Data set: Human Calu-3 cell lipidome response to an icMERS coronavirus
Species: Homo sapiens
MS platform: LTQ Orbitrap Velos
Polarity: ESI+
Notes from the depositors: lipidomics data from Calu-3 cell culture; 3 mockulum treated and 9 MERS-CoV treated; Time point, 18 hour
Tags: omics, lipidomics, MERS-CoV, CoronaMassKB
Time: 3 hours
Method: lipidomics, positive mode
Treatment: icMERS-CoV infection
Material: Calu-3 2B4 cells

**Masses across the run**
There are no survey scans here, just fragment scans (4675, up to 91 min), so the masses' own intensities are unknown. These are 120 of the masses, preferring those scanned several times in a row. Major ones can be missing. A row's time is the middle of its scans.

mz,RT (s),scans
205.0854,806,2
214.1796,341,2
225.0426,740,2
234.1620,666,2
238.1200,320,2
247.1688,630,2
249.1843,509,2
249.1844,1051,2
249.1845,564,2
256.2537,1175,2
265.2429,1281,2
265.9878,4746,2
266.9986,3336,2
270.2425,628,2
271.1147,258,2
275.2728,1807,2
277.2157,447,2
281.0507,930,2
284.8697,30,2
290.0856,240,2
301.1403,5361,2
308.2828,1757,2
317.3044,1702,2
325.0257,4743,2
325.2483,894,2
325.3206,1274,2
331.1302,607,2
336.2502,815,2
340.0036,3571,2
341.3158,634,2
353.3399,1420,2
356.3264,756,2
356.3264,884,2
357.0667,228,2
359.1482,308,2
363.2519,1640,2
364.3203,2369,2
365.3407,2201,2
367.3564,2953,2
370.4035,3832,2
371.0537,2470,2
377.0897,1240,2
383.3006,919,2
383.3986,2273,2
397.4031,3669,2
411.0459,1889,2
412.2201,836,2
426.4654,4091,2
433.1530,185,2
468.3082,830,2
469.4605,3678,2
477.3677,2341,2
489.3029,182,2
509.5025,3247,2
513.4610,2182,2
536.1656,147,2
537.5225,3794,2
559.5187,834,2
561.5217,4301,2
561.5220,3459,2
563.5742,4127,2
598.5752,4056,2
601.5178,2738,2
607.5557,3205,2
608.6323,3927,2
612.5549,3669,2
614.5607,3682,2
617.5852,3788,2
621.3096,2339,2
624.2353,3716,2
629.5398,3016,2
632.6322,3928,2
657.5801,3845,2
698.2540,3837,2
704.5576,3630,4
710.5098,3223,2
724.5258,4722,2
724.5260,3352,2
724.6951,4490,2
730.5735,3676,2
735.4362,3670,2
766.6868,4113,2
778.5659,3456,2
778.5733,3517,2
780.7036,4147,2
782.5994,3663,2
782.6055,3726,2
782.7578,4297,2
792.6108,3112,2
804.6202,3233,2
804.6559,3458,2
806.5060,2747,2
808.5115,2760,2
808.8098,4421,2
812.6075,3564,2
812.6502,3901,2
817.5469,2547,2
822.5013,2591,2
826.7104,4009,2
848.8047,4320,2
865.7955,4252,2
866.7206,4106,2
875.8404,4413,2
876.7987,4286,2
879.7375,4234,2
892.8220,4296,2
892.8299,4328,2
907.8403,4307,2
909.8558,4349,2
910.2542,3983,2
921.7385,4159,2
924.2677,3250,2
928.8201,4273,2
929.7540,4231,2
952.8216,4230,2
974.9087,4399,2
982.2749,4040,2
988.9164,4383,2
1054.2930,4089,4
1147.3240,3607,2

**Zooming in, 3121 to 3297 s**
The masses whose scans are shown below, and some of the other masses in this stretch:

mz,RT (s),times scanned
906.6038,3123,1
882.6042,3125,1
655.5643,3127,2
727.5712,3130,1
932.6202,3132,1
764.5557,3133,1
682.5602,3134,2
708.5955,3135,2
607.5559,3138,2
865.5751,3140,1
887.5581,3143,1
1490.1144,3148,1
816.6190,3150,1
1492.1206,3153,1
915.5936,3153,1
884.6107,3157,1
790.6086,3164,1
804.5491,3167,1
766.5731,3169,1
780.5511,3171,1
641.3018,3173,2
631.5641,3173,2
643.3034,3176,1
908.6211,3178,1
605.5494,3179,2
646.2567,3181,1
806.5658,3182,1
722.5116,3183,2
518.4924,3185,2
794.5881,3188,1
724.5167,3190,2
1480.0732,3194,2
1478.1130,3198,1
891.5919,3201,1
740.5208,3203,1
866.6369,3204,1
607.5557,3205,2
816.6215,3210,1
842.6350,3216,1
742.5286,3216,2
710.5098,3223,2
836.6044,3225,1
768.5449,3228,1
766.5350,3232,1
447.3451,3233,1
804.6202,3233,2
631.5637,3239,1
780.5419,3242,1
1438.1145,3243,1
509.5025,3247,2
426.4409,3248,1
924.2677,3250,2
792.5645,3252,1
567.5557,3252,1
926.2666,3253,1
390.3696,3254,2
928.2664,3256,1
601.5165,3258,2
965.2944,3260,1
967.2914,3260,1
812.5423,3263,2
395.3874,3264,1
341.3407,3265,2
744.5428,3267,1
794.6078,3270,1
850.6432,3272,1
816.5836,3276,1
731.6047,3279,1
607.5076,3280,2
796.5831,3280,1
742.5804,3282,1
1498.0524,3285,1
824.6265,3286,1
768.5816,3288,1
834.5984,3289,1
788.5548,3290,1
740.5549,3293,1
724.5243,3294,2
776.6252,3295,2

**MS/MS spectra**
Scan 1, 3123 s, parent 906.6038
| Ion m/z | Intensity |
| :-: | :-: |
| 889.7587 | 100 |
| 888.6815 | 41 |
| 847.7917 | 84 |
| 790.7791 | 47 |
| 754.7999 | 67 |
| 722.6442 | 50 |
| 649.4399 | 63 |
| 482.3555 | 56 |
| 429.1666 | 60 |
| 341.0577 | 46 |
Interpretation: Ion formula probably C47H89NO13P+. Another ion of the same compound would help confirm this. Some main peaks are unassigned, so the spectrum may be mixed.

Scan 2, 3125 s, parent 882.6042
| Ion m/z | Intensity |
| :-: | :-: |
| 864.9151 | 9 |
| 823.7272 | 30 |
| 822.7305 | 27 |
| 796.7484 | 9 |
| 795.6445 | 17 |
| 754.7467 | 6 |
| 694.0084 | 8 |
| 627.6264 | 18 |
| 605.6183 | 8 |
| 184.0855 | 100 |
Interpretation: Tentatively the lipid PI 36:1 (C45H85O13P, [M+NH4]+). Another ion of the same compound would help confirm this.
Peak assignments: m/z 627.6264 C40H83O4+

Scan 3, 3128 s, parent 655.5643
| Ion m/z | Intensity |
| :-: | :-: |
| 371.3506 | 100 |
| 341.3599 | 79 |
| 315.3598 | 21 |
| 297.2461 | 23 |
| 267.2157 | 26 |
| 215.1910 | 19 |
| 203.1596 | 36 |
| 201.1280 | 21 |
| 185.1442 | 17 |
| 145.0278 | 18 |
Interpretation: Composition C43H75O4+; not identified further. This scan alone may not settle the call. Some main peaks are unassigned, so the spectrum may be mixed.

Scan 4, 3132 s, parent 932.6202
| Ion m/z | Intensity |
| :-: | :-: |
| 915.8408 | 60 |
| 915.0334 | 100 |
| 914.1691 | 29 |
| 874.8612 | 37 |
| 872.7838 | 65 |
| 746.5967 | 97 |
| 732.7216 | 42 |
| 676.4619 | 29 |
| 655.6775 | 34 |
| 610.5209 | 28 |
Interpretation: Ion formula probably C49H91NO13P+. This scan alone may not settle the call. Some main peaks are unassigned, so the spectrum may be mixed.

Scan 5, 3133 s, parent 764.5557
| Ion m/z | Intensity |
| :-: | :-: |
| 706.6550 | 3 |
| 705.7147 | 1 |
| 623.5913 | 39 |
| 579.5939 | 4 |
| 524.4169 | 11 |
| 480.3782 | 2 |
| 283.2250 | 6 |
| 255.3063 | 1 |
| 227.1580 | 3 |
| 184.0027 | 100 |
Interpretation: Tentatively the lipid PC O-36:6 (C44H78NO7P, [M+H]+). This scan alone may not settle the call.

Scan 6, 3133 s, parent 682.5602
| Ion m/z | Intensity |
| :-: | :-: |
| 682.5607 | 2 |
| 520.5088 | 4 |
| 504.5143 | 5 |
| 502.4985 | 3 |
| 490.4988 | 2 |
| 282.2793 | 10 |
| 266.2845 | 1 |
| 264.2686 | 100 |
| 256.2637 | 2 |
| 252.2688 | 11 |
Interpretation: Probably HexCer 34:1;O2, C40H77NO8, as [M+H-H2O]+.
Peak assignments: m/z 682.5607 C40H76NO7+ (precursor); m/z 504.5143 C34H66NO+ (C6H10O6 lost); m/z 282.2793 C18H36NO+; m/z 264.2686 C18H34N+; m/z 252.2688 C17H34N+

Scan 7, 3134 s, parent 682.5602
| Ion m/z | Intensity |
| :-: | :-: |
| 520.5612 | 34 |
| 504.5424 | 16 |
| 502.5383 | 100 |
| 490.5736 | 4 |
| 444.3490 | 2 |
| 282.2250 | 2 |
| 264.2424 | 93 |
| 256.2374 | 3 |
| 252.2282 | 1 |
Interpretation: Reads as inorganic or metal-containing ion.

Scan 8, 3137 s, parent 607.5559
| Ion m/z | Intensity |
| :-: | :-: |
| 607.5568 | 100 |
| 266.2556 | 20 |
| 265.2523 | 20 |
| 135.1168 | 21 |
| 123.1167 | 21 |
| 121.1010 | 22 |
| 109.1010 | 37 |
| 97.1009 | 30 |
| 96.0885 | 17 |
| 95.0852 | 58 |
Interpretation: Low-mass fragments fit 135.1168 C10H15+, 123.1167 C9H15+, 121.1010 C9H13+, 109.1010 C8H13+, 97.1009 C7H13+, 95.0852 C7H11+. Ranked ion formulas (unconfirmed): C41H71N2O+, score 0.12. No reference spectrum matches.

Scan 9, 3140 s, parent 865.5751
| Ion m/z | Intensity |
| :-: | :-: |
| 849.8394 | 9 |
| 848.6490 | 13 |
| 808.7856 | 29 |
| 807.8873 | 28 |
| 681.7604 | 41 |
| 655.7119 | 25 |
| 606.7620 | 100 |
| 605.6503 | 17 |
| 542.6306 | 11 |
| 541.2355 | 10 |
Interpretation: Ion formula probably C45H86O13P+. Another ion of the same compound would help confirm this. Some main peaks are unassigned, so the spectrum may be mixed.

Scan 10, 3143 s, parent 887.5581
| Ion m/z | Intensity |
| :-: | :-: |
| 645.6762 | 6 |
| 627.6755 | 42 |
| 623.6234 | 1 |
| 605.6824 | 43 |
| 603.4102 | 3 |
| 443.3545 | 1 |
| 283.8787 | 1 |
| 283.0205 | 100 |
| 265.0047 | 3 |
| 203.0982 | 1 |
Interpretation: C45H85NaO13P+; most likely C45H85O13P as [M+Na]+. No structure assigned.

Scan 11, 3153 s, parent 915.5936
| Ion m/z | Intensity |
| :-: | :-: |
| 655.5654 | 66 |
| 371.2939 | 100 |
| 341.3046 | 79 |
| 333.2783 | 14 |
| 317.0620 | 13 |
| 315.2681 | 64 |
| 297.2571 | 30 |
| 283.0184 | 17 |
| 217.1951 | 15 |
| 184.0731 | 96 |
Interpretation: No formula scored well. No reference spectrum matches.

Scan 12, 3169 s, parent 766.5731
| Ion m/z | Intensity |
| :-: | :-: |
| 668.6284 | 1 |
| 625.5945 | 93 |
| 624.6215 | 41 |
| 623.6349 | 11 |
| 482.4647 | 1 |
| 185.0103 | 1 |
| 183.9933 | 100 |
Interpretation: Ion formula probably C44H81NO7P+. This scan alone may not settle the call.

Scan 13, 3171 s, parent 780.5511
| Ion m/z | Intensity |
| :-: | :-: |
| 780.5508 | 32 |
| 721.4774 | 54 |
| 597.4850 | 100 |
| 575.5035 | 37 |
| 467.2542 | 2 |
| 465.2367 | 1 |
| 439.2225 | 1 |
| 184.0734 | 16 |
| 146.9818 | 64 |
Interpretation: C42H80NNaO8P+; most likely C42H80NO8P as [M+Na]+. No structure assigned. Likely class: Glycerophospholipids.
Peak assignments: m/z 780.5508 C42H80NNaO8P+ (precursor); m/z 721.4774 C39H71NaO8P+ (C3H9N lost); m/z 575.5035 C37H67O4+; m/z 146.9818 C2H5NaO4P+

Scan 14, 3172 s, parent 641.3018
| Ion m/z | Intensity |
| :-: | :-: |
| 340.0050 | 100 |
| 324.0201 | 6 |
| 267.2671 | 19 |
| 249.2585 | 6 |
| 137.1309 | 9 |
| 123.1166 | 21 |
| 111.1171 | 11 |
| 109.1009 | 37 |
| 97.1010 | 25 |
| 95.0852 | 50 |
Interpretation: Low-mass fragments fit 123.1166 C9H15+, 111.1171 C8H15+, 109.1009 C8H13+, 97.1010 C7H13+, 95.0852 C7H11+. No formula scored well. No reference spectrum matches.

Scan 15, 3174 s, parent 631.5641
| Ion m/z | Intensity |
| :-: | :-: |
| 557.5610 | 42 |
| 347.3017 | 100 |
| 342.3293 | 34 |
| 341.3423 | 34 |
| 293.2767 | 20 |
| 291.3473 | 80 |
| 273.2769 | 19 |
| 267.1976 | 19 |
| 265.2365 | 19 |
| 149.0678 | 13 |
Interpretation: Ion formula probably C41H75O4+. This scan alone may not settle the call. Some main peaks are unassigned, so the spectrum may be mixed.

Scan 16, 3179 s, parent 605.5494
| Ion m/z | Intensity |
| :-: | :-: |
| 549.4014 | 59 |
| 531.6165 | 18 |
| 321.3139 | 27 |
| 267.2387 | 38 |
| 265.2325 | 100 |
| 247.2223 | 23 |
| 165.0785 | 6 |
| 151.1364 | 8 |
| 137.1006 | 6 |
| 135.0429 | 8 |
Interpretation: Ion formula probably C39H73O4+. Some main peaks are unassigned, so the spectrum may be mixed.

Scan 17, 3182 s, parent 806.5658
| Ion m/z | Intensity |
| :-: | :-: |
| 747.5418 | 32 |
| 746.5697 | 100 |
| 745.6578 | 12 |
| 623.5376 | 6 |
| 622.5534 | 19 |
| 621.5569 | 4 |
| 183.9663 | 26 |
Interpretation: Ion formula probably C46H81NO8P+. This scan alone may not settle the call.

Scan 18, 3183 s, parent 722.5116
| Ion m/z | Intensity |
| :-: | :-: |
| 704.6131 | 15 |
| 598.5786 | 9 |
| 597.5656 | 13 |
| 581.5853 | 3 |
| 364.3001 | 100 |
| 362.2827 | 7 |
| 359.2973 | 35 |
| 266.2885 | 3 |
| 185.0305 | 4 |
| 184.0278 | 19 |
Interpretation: Composition C41H73NO7P+; not identified further. Likely class: Glycerophospholipids. This scan alone may not settle the call.
Peak assignments: m/z 364.3001 C26H38N+; m/z 184.0278 C8H9O3P+•

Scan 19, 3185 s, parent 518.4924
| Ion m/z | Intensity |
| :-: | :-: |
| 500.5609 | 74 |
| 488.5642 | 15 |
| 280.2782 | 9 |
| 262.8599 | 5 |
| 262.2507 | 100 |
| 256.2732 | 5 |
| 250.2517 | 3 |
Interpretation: Composition C34H64NO2+; not identified further. This scan alone may not settle the call.

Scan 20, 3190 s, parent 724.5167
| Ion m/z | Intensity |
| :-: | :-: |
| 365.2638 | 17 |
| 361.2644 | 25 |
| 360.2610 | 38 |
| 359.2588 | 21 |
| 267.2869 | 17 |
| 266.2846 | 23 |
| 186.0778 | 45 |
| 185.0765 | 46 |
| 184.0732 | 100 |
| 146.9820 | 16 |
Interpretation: Composition C41H73NO7P+; not identified further. Likely class: Glycerophospholipids. The selected precursor is its M+2 isotope peak.

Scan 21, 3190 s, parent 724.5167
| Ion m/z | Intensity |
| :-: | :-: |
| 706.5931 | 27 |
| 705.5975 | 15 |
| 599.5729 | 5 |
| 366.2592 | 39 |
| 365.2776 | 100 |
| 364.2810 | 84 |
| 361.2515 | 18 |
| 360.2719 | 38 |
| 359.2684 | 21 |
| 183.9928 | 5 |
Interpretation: Ion formula probably C41H73NO7P+. The selected precursor is its M+2 isotope peak.

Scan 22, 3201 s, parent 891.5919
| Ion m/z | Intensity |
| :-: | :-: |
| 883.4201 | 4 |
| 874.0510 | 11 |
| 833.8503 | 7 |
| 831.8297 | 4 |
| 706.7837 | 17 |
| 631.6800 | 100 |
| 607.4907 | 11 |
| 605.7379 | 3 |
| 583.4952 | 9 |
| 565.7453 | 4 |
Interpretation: Ion formula probably C47H88O13P+. This scan alone may not settle the call.

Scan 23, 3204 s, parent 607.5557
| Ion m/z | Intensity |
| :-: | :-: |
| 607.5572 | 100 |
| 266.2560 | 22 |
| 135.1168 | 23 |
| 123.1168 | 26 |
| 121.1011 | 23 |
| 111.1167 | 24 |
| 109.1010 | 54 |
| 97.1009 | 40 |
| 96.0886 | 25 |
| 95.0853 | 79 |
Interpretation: Low-mass fragments fit 135.1168 C10H15+, 123.1168 C9H15+, 121.1011 C9H13+, 111.1167 C8H15+, 109.1010 C8H13+, 97.1009 C7H13+, 95.0853 C7H11+. No formula scored well. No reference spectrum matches.

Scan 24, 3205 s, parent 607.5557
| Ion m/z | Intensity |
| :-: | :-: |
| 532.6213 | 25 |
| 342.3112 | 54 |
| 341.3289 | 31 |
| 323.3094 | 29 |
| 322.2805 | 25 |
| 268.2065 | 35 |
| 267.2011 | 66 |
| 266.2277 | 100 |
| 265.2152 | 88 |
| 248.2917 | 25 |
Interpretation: Ion formula probably C39H73O4+. The selected precursor is its M+2 isotope peak.

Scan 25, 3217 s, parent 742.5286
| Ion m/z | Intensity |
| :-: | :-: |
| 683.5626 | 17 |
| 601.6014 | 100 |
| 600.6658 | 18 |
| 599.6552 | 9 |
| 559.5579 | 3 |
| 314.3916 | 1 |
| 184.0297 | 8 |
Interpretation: Ion formula probably C41H75NO8P+. The selected precursor is its M+2 isotope peak.

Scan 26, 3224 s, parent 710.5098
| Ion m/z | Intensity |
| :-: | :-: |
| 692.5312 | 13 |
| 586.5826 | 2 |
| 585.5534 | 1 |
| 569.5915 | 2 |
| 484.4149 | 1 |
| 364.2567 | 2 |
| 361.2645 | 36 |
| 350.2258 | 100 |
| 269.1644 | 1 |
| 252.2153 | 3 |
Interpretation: Composition C40H73NO7P+; not identified further. This scan alone may not settle the call.

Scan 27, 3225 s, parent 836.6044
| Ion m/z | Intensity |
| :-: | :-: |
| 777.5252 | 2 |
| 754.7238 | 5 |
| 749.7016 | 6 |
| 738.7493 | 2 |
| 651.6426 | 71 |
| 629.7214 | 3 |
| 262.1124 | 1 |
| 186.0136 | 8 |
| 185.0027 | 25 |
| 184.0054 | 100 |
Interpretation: Ion formula probably C48H85NO8P+. The selected precursor is its M+2 isotope peak.

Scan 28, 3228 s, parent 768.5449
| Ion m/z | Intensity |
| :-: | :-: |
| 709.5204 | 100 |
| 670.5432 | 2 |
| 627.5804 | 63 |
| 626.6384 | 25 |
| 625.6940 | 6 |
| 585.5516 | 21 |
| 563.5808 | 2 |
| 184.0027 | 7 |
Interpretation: Ion formula probably C43H77NO8P+. The selected precursor is its M+2 isotope peak.

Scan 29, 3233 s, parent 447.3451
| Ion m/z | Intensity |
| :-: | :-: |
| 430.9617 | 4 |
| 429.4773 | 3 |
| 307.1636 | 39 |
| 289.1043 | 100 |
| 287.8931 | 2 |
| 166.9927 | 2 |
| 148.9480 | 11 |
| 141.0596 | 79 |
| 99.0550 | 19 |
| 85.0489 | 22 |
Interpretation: Ion formula probably C28H47O4+. This scan alone may not settle the call. Some main peaks are unassigned, so the spectrum may be mixed.

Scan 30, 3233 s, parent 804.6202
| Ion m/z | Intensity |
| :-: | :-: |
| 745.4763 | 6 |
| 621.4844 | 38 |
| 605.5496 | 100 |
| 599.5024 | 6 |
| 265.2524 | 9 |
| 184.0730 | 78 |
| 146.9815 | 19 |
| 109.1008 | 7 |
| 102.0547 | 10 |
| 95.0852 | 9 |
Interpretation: Low-mass fragments fit 109.1008 C8H13+, 102.0547 C4H8NO2+, 95.0852 C7H11+. No formula scored well. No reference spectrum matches.

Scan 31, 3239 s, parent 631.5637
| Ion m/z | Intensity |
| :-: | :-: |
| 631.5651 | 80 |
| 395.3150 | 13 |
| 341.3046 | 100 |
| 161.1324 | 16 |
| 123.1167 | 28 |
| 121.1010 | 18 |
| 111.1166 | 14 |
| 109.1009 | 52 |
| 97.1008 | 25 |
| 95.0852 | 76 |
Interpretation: C41H75O4+; most likely C41H76O5 as [M+H-H2O]+. No structure assigned.
Peak assignments: m/z 631.5651 C41H75O4+ (precursor); m/z 395.3150 C24H43O4+; m/z 341.3046 C21H41O3+; m/z 161.1324 C12H17+; m/z 123.1167 C9H15+; m/z 121.1010 C9H13+; m/z 111.1166 C8H15+; m/z 109.1009 C8H13+; m/z 97.1008 C7H13+; m/z 95.0852 C7H11+

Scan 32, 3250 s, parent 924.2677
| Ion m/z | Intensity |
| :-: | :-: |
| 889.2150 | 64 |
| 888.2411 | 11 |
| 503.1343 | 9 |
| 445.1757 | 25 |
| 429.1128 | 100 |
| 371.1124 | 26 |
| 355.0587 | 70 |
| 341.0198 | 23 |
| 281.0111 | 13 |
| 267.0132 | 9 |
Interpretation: Reads as siloxane background ion. This scan alone may not settle the call.

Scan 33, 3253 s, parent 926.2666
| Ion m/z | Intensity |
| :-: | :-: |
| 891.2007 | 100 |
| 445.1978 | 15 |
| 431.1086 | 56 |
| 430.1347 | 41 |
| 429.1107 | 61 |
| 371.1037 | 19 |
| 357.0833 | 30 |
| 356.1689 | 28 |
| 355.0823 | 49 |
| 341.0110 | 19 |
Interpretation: Reads as siloxane background ion. This scan alone may not settle the call.

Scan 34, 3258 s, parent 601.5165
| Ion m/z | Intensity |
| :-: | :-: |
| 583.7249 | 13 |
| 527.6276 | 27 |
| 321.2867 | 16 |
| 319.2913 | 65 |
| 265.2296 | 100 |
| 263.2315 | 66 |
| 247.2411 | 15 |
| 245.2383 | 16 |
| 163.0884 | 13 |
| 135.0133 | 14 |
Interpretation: Ion formula probably C39H69O4+. This scan alone may not settle the call. Some main peaks are unassigned, so the spectrum may be mixed.

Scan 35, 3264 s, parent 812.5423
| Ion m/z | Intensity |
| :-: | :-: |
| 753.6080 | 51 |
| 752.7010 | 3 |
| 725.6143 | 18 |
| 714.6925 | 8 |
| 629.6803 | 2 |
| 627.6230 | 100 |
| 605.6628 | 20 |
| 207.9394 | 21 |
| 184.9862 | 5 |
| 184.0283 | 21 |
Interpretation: Composition C44H79NO10P+; not identified further. This scan alone may not settle the call. Some main peaks are unassigned, so the spectrum may be mixed.

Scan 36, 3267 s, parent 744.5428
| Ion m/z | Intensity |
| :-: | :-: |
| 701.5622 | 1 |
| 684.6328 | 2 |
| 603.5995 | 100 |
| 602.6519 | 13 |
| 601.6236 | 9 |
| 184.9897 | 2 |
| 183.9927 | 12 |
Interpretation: Ion formula probably C41H77NO8P+. The selected precursor is its M+2 isotope peak.

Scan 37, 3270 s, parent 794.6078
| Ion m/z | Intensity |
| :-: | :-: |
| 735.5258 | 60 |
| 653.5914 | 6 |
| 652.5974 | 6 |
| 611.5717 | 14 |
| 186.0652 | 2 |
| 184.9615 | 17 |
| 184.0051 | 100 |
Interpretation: Ion formula probably C46H85NO7P+. This scan alone may not settle the call. Some main peaks are unassigned, so the spectrum may be mixed.

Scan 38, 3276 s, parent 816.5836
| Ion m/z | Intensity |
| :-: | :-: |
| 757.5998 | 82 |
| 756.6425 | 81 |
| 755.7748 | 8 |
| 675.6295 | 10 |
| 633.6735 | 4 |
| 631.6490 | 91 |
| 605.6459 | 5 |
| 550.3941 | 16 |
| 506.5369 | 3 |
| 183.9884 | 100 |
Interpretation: Ion formula probably C46H84NNaO7P+. Another ion of the same compound would help confirm this.

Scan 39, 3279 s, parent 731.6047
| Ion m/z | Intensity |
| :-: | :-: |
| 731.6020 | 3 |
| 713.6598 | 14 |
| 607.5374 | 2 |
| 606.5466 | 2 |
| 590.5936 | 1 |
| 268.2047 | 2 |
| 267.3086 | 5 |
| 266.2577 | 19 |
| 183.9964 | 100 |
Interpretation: Composition C41H84N2O6P+; not identified further. This scan alone may not settle the call.

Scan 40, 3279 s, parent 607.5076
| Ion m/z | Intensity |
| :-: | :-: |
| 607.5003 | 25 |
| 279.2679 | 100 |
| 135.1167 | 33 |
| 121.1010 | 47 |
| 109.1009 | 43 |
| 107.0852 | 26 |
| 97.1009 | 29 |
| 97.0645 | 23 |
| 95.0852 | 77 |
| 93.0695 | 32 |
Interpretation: Ion formula probably C41H67O3+.
Peak assignments: m/z 279.2679 C19H35O+; m/z 135.1167 C10H15+; m/z 121.1010 C9H13+; m/z 109.1009 C8H13+; m/z 107.0852 C8H11+; m/z 97.1009 C7H13+; m/z 97.0645 C6H9O+; m/z 95.0852 C7H11+; m/z 93.0695 C7H9+

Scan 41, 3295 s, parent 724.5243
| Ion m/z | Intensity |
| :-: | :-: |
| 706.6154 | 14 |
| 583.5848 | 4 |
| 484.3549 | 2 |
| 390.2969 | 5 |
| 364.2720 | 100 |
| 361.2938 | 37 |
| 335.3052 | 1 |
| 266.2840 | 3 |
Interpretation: Ion formula probably C41H75NO7P+. This scan alone may not settle the call.

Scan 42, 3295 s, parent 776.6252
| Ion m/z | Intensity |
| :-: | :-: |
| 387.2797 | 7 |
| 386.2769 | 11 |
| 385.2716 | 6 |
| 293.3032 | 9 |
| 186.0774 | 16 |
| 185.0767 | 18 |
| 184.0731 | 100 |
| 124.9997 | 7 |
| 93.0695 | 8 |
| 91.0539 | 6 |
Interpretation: Low-mass fragments fit 93.0695 C7H9+, 91.0539 C7H7+. No formula scored well. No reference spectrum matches.

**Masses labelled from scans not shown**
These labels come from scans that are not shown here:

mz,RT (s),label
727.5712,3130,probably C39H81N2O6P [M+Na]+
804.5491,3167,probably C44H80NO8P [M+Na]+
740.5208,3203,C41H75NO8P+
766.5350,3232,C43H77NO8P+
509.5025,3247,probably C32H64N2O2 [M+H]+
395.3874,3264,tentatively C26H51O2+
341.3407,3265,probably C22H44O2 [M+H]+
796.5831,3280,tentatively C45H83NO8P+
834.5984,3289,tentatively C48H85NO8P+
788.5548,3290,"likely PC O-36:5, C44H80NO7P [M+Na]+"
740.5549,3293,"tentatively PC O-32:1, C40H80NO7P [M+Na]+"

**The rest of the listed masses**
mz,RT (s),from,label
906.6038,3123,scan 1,tentatively C47H89NO13P+ (the spectrum may be mixed)
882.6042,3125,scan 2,"tentatively PI 36:1, C45H85O13P [M+NH4]+"
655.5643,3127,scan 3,probably C43H75O4+ (the spectrum may be mixed)
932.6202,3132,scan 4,tentatively C49H91NO13P+ (the spectrum may be mixed)
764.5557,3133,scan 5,"tentatively PC O-36:6, C44H78NO7P [M+H]+"
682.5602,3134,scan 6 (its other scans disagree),"likely HexCer 34:1;O2, C40H77NO8 [M+H-H2O]+"
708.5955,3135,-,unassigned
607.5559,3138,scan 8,unassigned
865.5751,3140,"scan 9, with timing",probably [M+H]+ of the molecule that gives 887.5581 (C45H85O13P)
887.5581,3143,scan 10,probably C45H85O13P [M+Na]+
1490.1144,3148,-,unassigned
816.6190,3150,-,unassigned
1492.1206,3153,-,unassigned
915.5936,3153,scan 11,unassigned
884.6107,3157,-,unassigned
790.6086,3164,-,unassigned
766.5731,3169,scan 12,tentatively C44H81NO7P+
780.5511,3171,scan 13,probably C42H80NO8P [M+Na]+
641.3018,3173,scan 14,unassigned
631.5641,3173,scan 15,tentatively C41H75O4+ (the spectrum may be mixed)
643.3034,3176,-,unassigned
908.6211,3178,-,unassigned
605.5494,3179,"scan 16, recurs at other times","tentatively C39H73O4+ (the spectrum may be mixed) (perhaps background, or a peak's tail)"
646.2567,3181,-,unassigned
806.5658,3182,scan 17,tentatively C46H81NO8P+
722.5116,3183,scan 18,probably C41H73NO7P+
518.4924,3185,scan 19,probably C34H64NO2+
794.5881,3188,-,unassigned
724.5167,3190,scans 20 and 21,perhaps an isotope peak of C41H73NO7P+
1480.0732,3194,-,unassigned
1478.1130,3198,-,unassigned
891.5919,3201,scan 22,tentatively C47H88O13P+
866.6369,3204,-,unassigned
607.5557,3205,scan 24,perhaps an isotope peak of C39H73O4+
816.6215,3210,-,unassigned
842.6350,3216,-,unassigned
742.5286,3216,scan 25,perhaps an isotope peak of C41H75NO8P+
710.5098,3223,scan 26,probably C40H73NO7P+
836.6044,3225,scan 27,perhaps an isotope peak of C48H85NO8P+
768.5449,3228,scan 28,perhaps an isotope peak of C43H77NO8P+
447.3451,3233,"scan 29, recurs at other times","tentatively C28H47O4+ (the spectrum may be mixed) (perhaps background, or a peak's tail)"
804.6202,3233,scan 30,unassigned
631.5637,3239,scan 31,probably C41H76O5 [M+H-H2O]+
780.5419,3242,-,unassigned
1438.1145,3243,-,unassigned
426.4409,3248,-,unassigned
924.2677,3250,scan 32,probably a siloxane background ion
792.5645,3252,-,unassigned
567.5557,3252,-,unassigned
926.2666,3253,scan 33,probably a siloxane background ion
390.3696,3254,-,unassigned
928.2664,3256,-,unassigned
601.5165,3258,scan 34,tentatively C39H69O4+ (the spectrum may be mixed)
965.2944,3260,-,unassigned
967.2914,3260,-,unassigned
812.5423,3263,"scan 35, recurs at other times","probably C44H79NO10P+ (the spectrum may be mixed) (perhaps background, or a peak's tail)"
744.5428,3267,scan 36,perhaps an isotope peak of C41H77NO8P+
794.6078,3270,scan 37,tentatively C46H85NO7P+ (the spectrum may be mixed)
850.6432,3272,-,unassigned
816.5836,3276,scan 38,tentatively C46H84NNaO7P+
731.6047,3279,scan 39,probably C41H84N2O6P+
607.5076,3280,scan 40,tentatively C41H67O3+
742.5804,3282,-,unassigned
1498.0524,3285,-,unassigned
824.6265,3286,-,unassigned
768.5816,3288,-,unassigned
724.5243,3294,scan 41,tentatively C41H75NO7P+
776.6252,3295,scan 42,unassigned

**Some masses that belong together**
- At 3143 s, 2 masses probably come from one molecule, C45H85O13P: 887.5581 [M+Na]+ and 865.5751 [M+H]+.